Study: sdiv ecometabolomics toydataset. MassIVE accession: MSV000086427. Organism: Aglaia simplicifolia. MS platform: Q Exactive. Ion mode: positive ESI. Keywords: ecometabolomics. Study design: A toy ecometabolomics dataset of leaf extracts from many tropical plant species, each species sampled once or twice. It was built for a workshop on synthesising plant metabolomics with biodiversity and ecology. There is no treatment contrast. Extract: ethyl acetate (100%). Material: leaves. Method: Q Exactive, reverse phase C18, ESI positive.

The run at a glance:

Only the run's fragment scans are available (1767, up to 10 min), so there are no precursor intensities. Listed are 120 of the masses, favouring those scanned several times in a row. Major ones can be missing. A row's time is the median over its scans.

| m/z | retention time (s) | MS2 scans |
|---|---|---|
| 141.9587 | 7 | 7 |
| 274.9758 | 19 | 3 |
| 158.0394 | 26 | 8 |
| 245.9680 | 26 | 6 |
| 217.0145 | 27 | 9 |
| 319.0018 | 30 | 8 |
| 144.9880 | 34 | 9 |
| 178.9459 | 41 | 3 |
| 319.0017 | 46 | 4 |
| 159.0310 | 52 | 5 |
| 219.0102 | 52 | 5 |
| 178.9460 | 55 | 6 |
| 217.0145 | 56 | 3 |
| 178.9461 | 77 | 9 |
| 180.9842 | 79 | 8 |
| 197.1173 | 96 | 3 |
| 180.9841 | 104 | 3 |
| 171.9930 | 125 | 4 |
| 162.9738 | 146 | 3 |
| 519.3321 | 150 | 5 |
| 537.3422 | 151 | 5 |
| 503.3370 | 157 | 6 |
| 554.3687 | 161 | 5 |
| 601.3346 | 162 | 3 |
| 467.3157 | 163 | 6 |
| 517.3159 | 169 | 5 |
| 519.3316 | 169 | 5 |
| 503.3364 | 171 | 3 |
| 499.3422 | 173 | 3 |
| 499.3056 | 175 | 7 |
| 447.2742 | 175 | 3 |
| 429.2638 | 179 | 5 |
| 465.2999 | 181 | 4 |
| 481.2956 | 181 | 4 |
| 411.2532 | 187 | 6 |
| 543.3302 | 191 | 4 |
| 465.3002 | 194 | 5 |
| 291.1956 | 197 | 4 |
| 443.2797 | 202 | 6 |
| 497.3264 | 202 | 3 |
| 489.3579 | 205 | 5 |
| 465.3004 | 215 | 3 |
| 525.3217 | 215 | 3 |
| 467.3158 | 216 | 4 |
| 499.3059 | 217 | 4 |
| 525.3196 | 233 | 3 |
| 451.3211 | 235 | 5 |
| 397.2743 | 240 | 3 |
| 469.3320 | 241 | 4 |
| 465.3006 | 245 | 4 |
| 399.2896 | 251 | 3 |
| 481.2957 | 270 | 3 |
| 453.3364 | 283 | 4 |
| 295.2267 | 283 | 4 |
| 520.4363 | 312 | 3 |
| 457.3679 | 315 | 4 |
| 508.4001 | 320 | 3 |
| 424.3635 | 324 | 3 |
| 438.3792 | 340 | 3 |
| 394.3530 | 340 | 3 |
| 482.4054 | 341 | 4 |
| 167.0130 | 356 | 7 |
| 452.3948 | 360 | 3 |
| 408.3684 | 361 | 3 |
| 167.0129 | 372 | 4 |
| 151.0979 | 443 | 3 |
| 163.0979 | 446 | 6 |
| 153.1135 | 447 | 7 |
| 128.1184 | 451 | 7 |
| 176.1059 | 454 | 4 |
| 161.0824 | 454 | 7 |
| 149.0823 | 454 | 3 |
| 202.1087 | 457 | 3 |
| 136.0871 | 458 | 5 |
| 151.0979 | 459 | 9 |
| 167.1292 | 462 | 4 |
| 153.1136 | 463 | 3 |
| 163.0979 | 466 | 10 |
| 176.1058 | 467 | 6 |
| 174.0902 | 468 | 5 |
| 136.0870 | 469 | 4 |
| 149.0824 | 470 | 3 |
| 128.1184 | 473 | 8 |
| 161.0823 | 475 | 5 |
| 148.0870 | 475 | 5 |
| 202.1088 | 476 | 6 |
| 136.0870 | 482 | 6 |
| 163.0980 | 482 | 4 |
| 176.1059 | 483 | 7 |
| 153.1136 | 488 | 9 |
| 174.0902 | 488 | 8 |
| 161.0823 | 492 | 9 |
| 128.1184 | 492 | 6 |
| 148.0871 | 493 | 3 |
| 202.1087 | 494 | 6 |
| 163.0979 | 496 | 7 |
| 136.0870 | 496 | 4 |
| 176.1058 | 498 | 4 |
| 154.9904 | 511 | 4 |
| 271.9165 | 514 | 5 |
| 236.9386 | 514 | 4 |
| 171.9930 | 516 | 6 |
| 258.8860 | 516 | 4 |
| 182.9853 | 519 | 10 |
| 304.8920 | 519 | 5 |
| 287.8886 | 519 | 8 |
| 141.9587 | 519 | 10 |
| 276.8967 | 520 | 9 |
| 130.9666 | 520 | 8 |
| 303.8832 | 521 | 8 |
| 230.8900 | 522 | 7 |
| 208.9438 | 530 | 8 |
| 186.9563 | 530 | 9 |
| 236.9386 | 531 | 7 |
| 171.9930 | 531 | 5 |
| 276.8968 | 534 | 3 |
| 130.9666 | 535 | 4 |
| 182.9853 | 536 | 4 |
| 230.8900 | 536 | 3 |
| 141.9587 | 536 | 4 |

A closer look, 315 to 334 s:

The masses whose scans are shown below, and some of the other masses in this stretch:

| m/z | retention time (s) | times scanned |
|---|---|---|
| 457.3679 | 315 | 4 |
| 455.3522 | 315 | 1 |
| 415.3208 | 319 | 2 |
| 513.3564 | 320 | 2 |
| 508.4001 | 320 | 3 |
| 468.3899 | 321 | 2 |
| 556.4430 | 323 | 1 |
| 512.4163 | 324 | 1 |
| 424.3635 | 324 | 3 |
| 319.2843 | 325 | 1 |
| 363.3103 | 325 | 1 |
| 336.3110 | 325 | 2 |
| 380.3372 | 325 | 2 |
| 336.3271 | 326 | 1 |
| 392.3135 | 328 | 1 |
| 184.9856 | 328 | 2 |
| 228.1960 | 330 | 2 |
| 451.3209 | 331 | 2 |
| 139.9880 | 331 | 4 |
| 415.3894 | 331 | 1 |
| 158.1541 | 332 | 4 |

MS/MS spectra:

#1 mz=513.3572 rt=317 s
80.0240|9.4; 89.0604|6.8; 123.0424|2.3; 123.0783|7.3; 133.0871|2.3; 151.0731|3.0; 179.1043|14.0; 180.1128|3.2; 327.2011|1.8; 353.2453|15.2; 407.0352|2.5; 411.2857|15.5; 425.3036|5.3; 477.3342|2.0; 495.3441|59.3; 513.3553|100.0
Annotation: Low-mass fragments fit 89.0604 C4H9O2+, 80.0240 C3H2N3+. Candidate ion formulas, none certain: C30H50NaO5+ 0.13. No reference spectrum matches.

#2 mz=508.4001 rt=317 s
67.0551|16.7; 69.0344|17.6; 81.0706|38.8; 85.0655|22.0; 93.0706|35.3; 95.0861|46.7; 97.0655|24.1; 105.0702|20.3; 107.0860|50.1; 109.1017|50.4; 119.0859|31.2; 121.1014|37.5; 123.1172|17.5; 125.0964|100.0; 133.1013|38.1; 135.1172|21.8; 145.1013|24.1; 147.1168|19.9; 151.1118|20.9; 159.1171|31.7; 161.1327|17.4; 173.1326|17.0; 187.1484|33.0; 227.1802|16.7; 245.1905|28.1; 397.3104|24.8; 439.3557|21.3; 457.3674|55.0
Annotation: Best ion formula, uncertain: C30H54NO5+. Estimated probability 0.86. Class: Prenol lipids.
Assigned peaks:
  m/z 397.3104 C27H41O2+
  m/z 245.1905 C17H25O+
  m/z 227.1802 C17H23+
  m/z 187.1484 C14H19+
  m/z 173.1326 C13H17+
  m/z 161.1327 C12H17+
  m/z 159.1171 C12H15+
  m/z 151.1118 C10H15O+
  m/z 147.1168 C11H15+
  m/z 145.1013 C11H13+
  m/z 135.1172 C10H15+
  m/z 125.0964 C8H13O+
  m/z 123.1172 C9H15+
  m/z 121.1014 C9H13+
  m/z 119.0859 C9H11+
  m/z 109.1017 C8H13+
  m/z 107.0860 C8H11+
  m/z 105.0702 C8H9+
  m/z 97.0655 C6H9O+
  m/z 95.0861 C7H11+
  m/z 93.0706 C7H9+
  m/z 85.0655 C5H9O+
  m/z 81.0706 C6H9+
  m/z 69.0344 C4H5O+
  m/z 67.0551 C5H7+

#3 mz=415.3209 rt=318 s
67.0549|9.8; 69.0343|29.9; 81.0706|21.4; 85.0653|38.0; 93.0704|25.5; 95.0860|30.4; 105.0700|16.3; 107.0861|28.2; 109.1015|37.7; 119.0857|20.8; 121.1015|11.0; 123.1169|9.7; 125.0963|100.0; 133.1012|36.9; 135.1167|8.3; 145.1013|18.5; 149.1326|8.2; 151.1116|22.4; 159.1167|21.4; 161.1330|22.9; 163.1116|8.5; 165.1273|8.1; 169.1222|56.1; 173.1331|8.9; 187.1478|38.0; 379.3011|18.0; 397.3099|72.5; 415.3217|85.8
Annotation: Composition C27H43O3+; not identified further. Estimated probability 1.00. Class: Steroids and steroid derivatives.
Assigned peaks:
  m/z 415.3217 precursor
  m/z 397.3099 C27H41O2+ loss of H2O
  m/z 379.3011 C27H39O+ loss of 2 H2O
  m/z 187.1478 C14H19+
  m/z 173.1331 C13H17+
  m/z 169.1222 C10H17O2+
  m/z 165.1273 C11H17O+
  m/z 163.1116 C11H15O+
  m/z 161.1330 C12H17+
  m/z 159.1167 C12H15+
  m/z 151.1116 C10H15O+
  m/z 149.1326 C11H17+
  m/z 145.1013 C11H13+
  m/z 135.1167 C10H15+
  m/z 125.0963 C8H13O+
  m/z 123.1169 C9H15+
  m/z 121.1015 C9H13+
  m/z 119.0857 C9H11+
  m/z 109.1015 C8H13+
  m/z 107.0861 C8H11+
  m/z 105.0700 C8H9+
  m/z 95.0860 C7H11+
  m/z 93.0704 C7H9+
  m/z 85.0653 C5H9O+
  m/z 81.0706 C6H9+
  m/z 69.0343 C4H5O+
  m/z 67.0549 C5H7+

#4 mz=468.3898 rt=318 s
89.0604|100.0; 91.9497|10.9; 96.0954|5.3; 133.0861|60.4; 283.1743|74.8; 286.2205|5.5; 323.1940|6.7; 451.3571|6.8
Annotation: C24H54NO7+; most likely C24H50O7 as [M+NH4]+. No structure assigned. Estimated probability 0.91. Class: Organooxygen compounds. This scan alone may not settle the call.
Possible structures for C24H50O7 [M+NH4]+ (probability):
  41% Hexaethylene glycol monododecyl ether, CCCCCCCCCCCCOCCOCCOCCOCCOCCOCCO
  4% CCCCCCCCCCC(C)OCCOCCOCCOCCOCCOCCO (in silico)
  3% CCCCCCCC(CCCC)OCCOCCOCCOCCOCCOCCO
  52% none of these

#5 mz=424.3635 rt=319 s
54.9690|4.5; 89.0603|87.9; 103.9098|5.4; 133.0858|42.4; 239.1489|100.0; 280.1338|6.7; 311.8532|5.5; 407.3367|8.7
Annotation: Likely Laureth-5, CCCCCCCCCCCCOCCOCCOCCOCCOCCO or a close isomer (C22H46O6, [M+NH4]+). Estimated probability 0.75. Class: Organooxygen compounds.
Assigned peaks:
  m/z 407.3367 C22H47O6+ loss of NH3
  m/z 239.1489 C10H23O6+
Possible structures for C22H46O6 [M+NH4]+ (probability):
  24% Laureth-5, CCCCCCCCCCCCOCCOCCOCCOCCOCCO
  17% CCCCCCCCCCC(C)OCCOCCOCCOCCOCCO
  9% CCCCCCCCCC(CC)OCCOCCOCCOCCOCCO
  4% CCCCCCCC(CCCC)OCCOCCOCCOCCOCCO
  46% none of these

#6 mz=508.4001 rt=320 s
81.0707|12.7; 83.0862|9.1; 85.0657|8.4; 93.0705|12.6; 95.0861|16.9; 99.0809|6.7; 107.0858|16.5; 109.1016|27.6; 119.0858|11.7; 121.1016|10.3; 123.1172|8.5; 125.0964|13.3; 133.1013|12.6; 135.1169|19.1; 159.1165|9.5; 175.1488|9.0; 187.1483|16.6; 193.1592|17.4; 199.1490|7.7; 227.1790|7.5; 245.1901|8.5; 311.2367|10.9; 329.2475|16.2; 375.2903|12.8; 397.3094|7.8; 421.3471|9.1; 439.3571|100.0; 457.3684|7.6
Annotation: C30H54NO5+; most likely C30H50O5 as [M+NH4]+. No structure assigned. Estimated probability 0.89.
Assigned peaks:
  m/z 375.2903 C24H39O3+
  m/z 245.1901 C17H25O+
  m/z 199.1490 C15H19+
  m/z 193.1592 C13H21O+
  m/z 187.1483 C14H19+
  m/z 175.1488 C13H19+
  m/z 159.1165 C12H15+
  m/z 135.1169 C10H15+
  m/z 125.0964 C8H13O+
  m/z 123.1172 C9H15+
  m/z 121.1016 C9H13+
  m/z 119.0858 C9H11+
  m/z 109.1016 C8H13+
  m/z 107.0858 C8H11+
  m/z 99.0809 C6H11O+
  m/z 95.0861 C7H11+
  m/z 93.0705 C7H9+
  m/z 85.0657 C5H9O+
  m/z 83.0862 C6H11+
  m/z 81.0707 C6H9+

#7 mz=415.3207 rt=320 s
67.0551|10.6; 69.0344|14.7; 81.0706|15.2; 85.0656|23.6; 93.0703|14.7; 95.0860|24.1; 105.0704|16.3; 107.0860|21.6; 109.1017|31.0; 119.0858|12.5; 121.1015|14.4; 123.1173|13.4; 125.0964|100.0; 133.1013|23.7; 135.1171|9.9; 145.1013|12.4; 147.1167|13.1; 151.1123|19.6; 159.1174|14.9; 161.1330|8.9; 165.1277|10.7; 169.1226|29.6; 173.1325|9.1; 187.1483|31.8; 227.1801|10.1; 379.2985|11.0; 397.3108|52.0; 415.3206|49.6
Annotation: Composition C27H43O3+; not identified further. Estimated probability 1.00. Class: Steroids and steroid derivatives.
Assigned peaks:
  m/z 415.3206 precursor
  m/z 397.3108 C27H41O2+ loss of H2O
  m/z 227.1801 C17H23+
  m/z 187.1483 C14H19+
  m/z 173.1325 C13H17+
  m/z 169.1226 C10H17O2+
  m/z 165.1277 C11H17O+
  m/z 161.1330 C12H17+
  m/z 159.1174 C12H15+
  m/z 151.1123 C10H15O+
  m/z 147.1167 C11H15+
  m/z 145.1013 C11H13+
  m/z 135.1171 C10H15+
  m/z 125.0964 C8H13O+
  m/z 123.1173 C9H15+
  m/z 121.1015 C9H13+
  m/z 119.0858 C9H11+
  m/z 109.1017 C8H13+
  m/z 107.0860 C8H11+
  m/z 105.0704 C8H9+
  m/z 95.0860 C7H11+
  m/z 93.0703 C7H9+
  m/z 85.0656 C5H9O+
  m/z 81.0706 C6H9+
  m/z 69.0344 C4H5O+
  m/z 67.0551 C5H7+

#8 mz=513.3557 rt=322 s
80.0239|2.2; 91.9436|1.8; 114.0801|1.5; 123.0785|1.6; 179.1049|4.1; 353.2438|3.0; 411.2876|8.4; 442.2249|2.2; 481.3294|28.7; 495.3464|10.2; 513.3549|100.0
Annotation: Comes out with scan 6, and together they fit one molecule, C30H50O5, as [M+NH4]+ there and [M+Na]+ here. So this ion is probably C30H50NaO5+.
Assigned peaks:
  m/z 513.3549 precursor
  m/z 495.3464 C30H48NaO4+ loss of H2O
  m/z 481.3294 C29H46NaO4+ loss of CH4O
  m/z 411.2876 C25H40NaO3+
  m/z 179.1049 C9H16NaO2+
  m/z 123.0785 C6H12NaO+

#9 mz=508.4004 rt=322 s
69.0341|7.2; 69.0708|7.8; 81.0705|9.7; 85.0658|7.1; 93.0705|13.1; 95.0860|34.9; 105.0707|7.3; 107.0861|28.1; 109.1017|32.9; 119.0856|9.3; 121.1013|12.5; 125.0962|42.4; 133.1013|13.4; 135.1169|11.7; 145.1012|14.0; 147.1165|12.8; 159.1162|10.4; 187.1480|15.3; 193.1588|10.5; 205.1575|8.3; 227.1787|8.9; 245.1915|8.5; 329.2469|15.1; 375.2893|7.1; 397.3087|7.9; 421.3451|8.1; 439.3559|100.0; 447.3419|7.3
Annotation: C30H54NO5+; most likely C30H50O5 as [M+NH4]+. No structure assigned. Estimated probability 0.91.
Assigned peaks:
  m/z 375.2893 C24H39O3+
  m/z 245.1915 C17H25O+
  m/z 193.1588 C13H21O+
  m/z 187.1480 C14H19+
  m/z 147.1165 C11H15+
  m/z 145.1012 C11H13+
  m/z 135.1169 C10H15+
  m/z 125.0962 C8H13O+
  m/z 121.1013 C9H13+
  m/z 119.0856 C9H11+
  m/z 109.1017 C8H13+
  m/z 107.0861 C8H11+
  m/z 105.0707 C8H9+
  m/z 95.0860 C7H11+
  m/z 93.0705 C7H9+
  m/z 85.0658 C5H9O+
  m/z 81.0705 C6H9+
  m/z 69.0708 C5H9+
  m/z 69.0341 C4H5O+

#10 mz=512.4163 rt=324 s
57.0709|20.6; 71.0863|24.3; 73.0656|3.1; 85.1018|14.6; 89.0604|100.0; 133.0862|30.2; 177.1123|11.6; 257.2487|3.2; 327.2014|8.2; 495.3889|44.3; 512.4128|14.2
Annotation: Tentatively Dodecylheptaglycol, CCCCCCCCCCCCOCCOCCOCCOCCOCCOCCOCCO or a related isomer (C26H54O8, [M+NH4]+). Estimated probability 0.68. Class: Organooxygen compounds.
Assigned peaks:
  m/z 512.4128 precursor
  m/z 495.3889 C26H55O8+ loss of NH3
  m/z 327.2014 C14H31O8+
  m/z 177.1123 C8H17O4+
  m/z 89.0604 C4H9O2+
  m/z 85.1018 C6H13+
  m/z 71.0863 C5H11+
  m/z 57.0709 C4H9+

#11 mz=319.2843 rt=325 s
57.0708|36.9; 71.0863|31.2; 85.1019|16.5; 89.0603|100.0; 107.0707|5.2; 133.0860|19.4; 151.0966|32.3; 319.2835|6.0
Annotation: [M+H]+, C18H38O4, CCCCCCCCCCCCOCCOCCOCCO, Triethylene Glycol Monododecyl Ether [level 2] Chain isomers are possible.
Assigned peaks:
  m/z 319.2835 precursor
  m/z 151.0966 C6H15O4+
  m/z 107.0707 C4H11O3+
  m/z 85.1019 C6H13+
  m/z 71.0863 C5H11+
  m/z 57.0708 C4H9+

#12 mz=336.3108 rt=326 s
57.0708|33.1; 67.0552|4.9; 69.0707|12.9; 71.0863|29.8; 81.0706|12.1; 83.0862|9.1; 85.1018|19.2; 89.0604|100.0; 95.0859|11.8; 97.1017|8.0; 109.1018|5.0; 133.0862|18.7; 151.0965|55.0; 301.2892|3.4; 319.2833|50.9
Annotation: Appears at about the same time as scan 11, and the two masses fit one molecule, C18H38O4, as [M+H]+ there and [M+NH4]+ here. Likely Triethylene Glycol Monododecyl Ether, CCCCCCCCCCCCOCCOCCOCCO or a close isomer (C18H38O4, [M+NH4]+). Estimated probability 0.78. Class: Organooxygen compounds.
Assigned peaks:
  m/z 151.0965 C6H15O4+
  m/z 109.1018 C8H13+
  m/z 97.1017 C7H13+
  m/z 95.0859 C7H11+
  m/z 85.1018 C6H13+
  m/z 83.0862 C6H11+
  m/z 81.0706 C6H9+
  m/z 71.0863 C5H11+
  m/z 69.0707 C5H9+
  m/z 67.0552 C5H7+
  m/z 57.0708 C4H9+

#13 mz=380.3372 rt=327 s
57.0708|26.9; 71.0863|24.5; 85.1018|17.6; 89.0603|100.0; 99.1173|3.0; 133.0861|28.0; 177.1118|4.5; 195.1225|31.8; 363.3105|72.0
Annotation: Likely 3,6,9,12-Tetraoxatetracosan-1-ol, CCCCCCCCCCCCOCCOCCOCCOCCO or a close isomer (C20H42O5, [M+NH4]+). Estimated probability 0.78.
Assigned peaks:
  m/z 363.3105 C20H43O5+ loss of NH3
  m/z 195.1225 C8H19O5+
  m/z 85.1018 C6H13+
  m/z 71.0863 C5H11+
  m/z 57.0708 C4H9+

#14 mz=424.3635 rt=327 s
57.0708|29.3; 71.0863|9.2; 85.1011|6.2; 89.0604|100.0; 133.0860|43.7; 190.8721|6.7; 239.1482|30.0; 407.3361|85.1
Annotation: Likely Laureth-5, CCCCCCCCCCCCOCCOCCOCCOCCOCCO or a close isomer (C22H46O6, [M+NH4]+). Estimated probability 0.75. Class: Organooxygen compounds.
Assigned peaks:
  m/z 85.1011 C6H13+
  m/z 71.0863 C5H11+
  m/z 57.0708 C4H9+

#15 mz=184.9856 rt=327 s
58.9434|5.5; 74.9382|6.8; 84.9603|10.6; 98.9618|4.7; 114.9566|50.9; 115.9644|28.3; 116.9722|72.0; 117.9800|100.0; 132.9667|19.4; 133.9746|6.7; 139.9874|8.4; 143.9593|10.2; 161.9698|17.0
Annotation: Likely inorganic or metal-containing ion. Estimated probability 0.80.

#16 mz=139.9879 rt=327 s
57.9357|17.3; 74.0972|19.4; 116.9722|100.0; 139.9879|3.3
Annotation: Likely inorganic or metal-containing ion. Estimated probability 0.80.

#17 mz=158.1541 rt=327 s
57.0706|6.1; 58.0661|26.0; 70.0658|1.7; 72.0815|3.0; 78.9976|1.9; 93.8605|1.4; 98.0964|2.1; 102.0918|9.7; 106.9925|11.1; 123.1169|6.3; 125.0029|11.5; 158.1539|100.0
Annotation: [M+H]+ of C9H19NO, probably 2,2,6,6-Tetramethyl-4-piperidinol, CC1(C)CC(O)CC(C)(C)N1. Estimated probability 0.72.
Assigned peaks:
  m/z 158.1539 precursor
  m/z 123.1169 C9H15+ loss of H2O + NH3
  m/z 102.0918 C5H12NO+ loss of C4H8
  m/z 98.0964 C6H12N+ loss of C3H8O
  m/z 72.0815 C4H10N+ loss of C5H10O
  m/z 70.0658 C4H8N+ loss of C5H12O
  m/z 58.0661 C3H8N+
  m/z 57.0706 C4H9+
Possible structures for C9H19NO [M+H]+ (probability):
  72% 2,2,6,6-Tetramethyl-4-piperidinol, CC1(C)CC(O)CC(C)(C)N1
  28% none of these

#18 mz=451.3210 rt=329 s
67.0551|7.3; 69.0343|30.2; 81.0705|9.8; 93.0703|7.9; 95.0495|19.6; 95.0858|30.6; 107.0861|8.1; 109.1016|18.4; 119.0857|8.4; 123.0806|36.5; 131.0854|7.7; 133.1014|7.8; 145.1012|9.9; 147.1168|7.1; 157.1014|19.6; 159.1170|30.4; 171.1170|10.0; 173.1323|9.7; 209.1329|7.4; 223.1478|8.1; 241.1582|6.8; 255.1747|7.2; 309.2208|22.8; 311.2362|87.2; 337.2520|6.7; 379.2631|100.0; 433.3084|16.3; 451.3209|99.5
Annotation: Composition C30H43O3+; not identified further. Estimated probability 1.00.
Assigned peaks:
  m/z 451.3209 precursor
  m/z 379.2631 C26H35O2+ loss of C4H8O
  m/z 255.1747 C18H23O+
  m/z 209.1329 C16H17+
  m/z 173.1323 C13H17+
  m/z 171.1170 C13H15+
  m/z 159.1170 C12H15+
  m/z 157.1014 C12H13+
  m/z 147.1168 C11H15+
  m/z 145.1012 C11H13+
  m/z 131.0854 C10H11+
  m/z 123.0806 C8H11O+
  m/z 119.0857 C9H11+
  m/z 109.1016 C8H13+
  m/z 107.0861 C8H11+
  m/z 95.0858 C7H11+
  m/z 95.0495 C6H7O+
  m/z 93.0703 C7H9+
  m/z 81.0705 C6H9+
  m/z 69.0343 C4H5O+
  m/z 67.0551 C5H7+

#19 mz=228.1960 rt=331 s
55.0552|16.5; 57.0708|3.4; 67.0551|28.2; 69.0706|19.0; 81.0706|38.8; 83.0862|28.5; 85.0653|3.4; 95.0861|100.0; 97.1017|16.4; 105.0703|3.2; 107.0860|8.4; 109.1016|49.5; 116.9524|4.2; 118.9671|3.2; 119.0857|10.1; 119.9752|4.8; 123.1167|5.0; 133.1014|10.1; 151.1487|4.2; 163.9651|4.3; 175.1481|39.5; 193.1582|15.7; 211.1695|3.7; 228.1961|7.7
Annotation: Composition C13H26NO2+; not identified further. Estimated probability 1.00.
Assigned peaks:
  m/z 228.1961 precursor
  m/z 175.1481 C13H19+ loss of 2 H2O + NH3
  m/z 151.1487 C11H19+ loss of C2H7NO2
  m/z 123.1167 C9H15+
  m/z 119.0857 C9H11+
  m/z 109.1016 C8H13+
  m/z 107.0860 C8H11+
  m/z 97.1017 C7H13+
  m/z 95.0861 C7H11+
  m/z 83.0862 C6H11+
  m/z 81.0706 C6H9+
  m/z 69.0706 C5H9+
  m/z 67.0551 C5H7+
  m/z 55.0552 C4H7+

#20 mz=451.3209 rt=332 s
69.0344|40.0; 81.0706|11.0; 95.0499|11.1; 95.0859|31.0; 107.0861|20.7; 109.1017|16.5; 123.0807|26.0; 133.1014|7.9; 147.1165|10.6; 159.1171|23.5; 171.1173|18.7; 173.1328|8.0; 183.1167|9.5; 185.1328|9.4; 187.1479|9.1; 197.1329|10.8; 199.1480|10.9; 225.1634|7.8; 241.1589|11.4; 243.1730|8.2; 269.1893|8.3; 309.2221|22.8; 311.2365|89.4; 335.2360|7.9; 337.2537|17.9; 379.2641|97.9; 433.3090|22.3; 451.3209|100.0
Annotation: Composition C30H43O3+; not identified further. Estimated probability 1.00.
Assigned peaks:
  m/z 451.3209 precursor
  m/z 379.2641 C26H35O2+ loss of C4H8O
  m/z 337.2537 C24H33O+
  m/z 311.2365 C22H31O+
  m/z 309.2221 C22H29O+
  m/z 241.1589 C17H21O+
  m/z 199.1480 C15H19+
  m/z 197.1329 C15H17+
  m/z 187.1479 C14H19+
  m/z 185.1328 C14H17+
  m/z 183.1167 C14H15+
  m/z 173.1328 C13H17+
  m/z 171.1173 C13H15+
  m/z 159.1171 C12H15+
  m/z 147.1165 C11H15+
  m/z 123.0807 C8H11O+
  m/z 109.1017 C8H13+
  m/z 107.0861 C8H11+
  m/z 95.0859 C7H11+
  m/z 95.0499 C6H7O+
  m/z 81.0706 C6H9+
  m/z 69.0344 C4H5O+

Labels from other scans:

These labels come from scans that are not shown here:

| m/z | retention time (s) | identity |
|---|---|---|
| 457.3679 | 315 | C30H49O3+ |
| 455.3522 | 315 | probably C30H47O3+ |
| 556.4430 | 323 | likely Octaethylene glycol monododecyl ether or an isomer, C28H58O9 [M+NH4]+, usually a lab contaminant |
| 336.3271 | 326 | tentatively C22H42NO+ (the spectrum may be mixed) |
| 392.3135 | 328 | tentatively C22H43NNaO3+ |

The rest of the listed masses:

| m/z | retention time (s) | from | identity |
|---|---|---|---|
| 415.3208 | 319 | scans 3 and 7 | C27H43O3+ |
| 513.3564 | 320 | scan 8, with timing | probably [M+Na]+ of the molecule that gives 508.4001 (C30H50O5) |
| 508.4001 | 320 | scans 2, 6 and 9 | probably C30H50O5 [M+NH4]+ |
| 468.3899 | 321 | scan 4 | probably C24H50O7 [M+NH4]+, in a PEG-type series, so probably a contaminant |
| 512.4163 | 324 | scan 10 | tentatively Dodecylheptaglycol or an isomer, C26H54O8 [M+NH4]+, usually a lab contaminant |
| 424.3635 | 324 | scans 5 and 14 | likely Laureth-5 or an isomer, C22H46O6 [M+NH4]+, usually a lab contaminant |
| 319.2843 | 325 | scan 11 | putatively Triethylene Glycol Monododecyl Ether or an isomer, C18H38O4 [M+H]+, usually a lab contaminant |
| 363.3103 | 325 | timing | probably [M+H]+ of the molecule that gives 380.3372 (likely 3,6,9,12-Tetraoxatetracosan-1-ol or an isomer), usually a lab contaminant |
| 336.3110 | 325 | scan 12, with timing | probably [M+NH4]+ of the molecule that gives 319.2843 (putatively Triethylene Glycol Monododecyl Ether or an isomer), usually a lab contaminant |
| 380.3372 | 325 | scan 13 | likely 3,6,9,12-Tetraoxatetracosan-1-ol or an isomer, C20H42O5 [M+NH4]+, usually a lab contaminant |
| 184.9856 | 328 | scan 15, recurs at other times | probably an inorganic or metal-containing ion (perhaps background, or a peak's tail) |
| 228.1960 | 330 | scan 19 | C13H26NO2+ |
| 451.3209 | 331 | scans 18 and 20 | C30H43O3+ |
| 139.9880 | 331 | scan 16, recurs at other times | probably an inorganic or metal-containing ion (perhaps background, or a peak's tail) |
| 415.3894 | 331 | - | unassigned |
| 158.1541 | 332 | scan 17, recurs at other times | likely 2,2,6,6-Tetramethyl-4-piperidinol, C9H19NO [M+H]+, usually a lab contaminant (perhaps background, or a peak's tail) |

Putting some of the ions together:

- At 320 s, 2 masses probably come from one molecule, C30H50O5: 508.4001 [M+NH4]+ and 513.3564 [M+Na]+.
- At 325 s, 2 masses probably come from one molecule, putatively Triethylene Glycol Monododecyl Ether or an isomer (C18H38O4), usually a lab contaminant: 319.2843 [M+H]+ and 336.3110 [M+NH4]+.
- At 325 s, 2 masses probably come from one molecule, likely 3,6,9,12-Tetraoxatetracosan-1-ol or an isomer (C20H42O5), usually a lab contaminant: 380.3372 [M+NH4]+ and 363.3103 [M+H]+.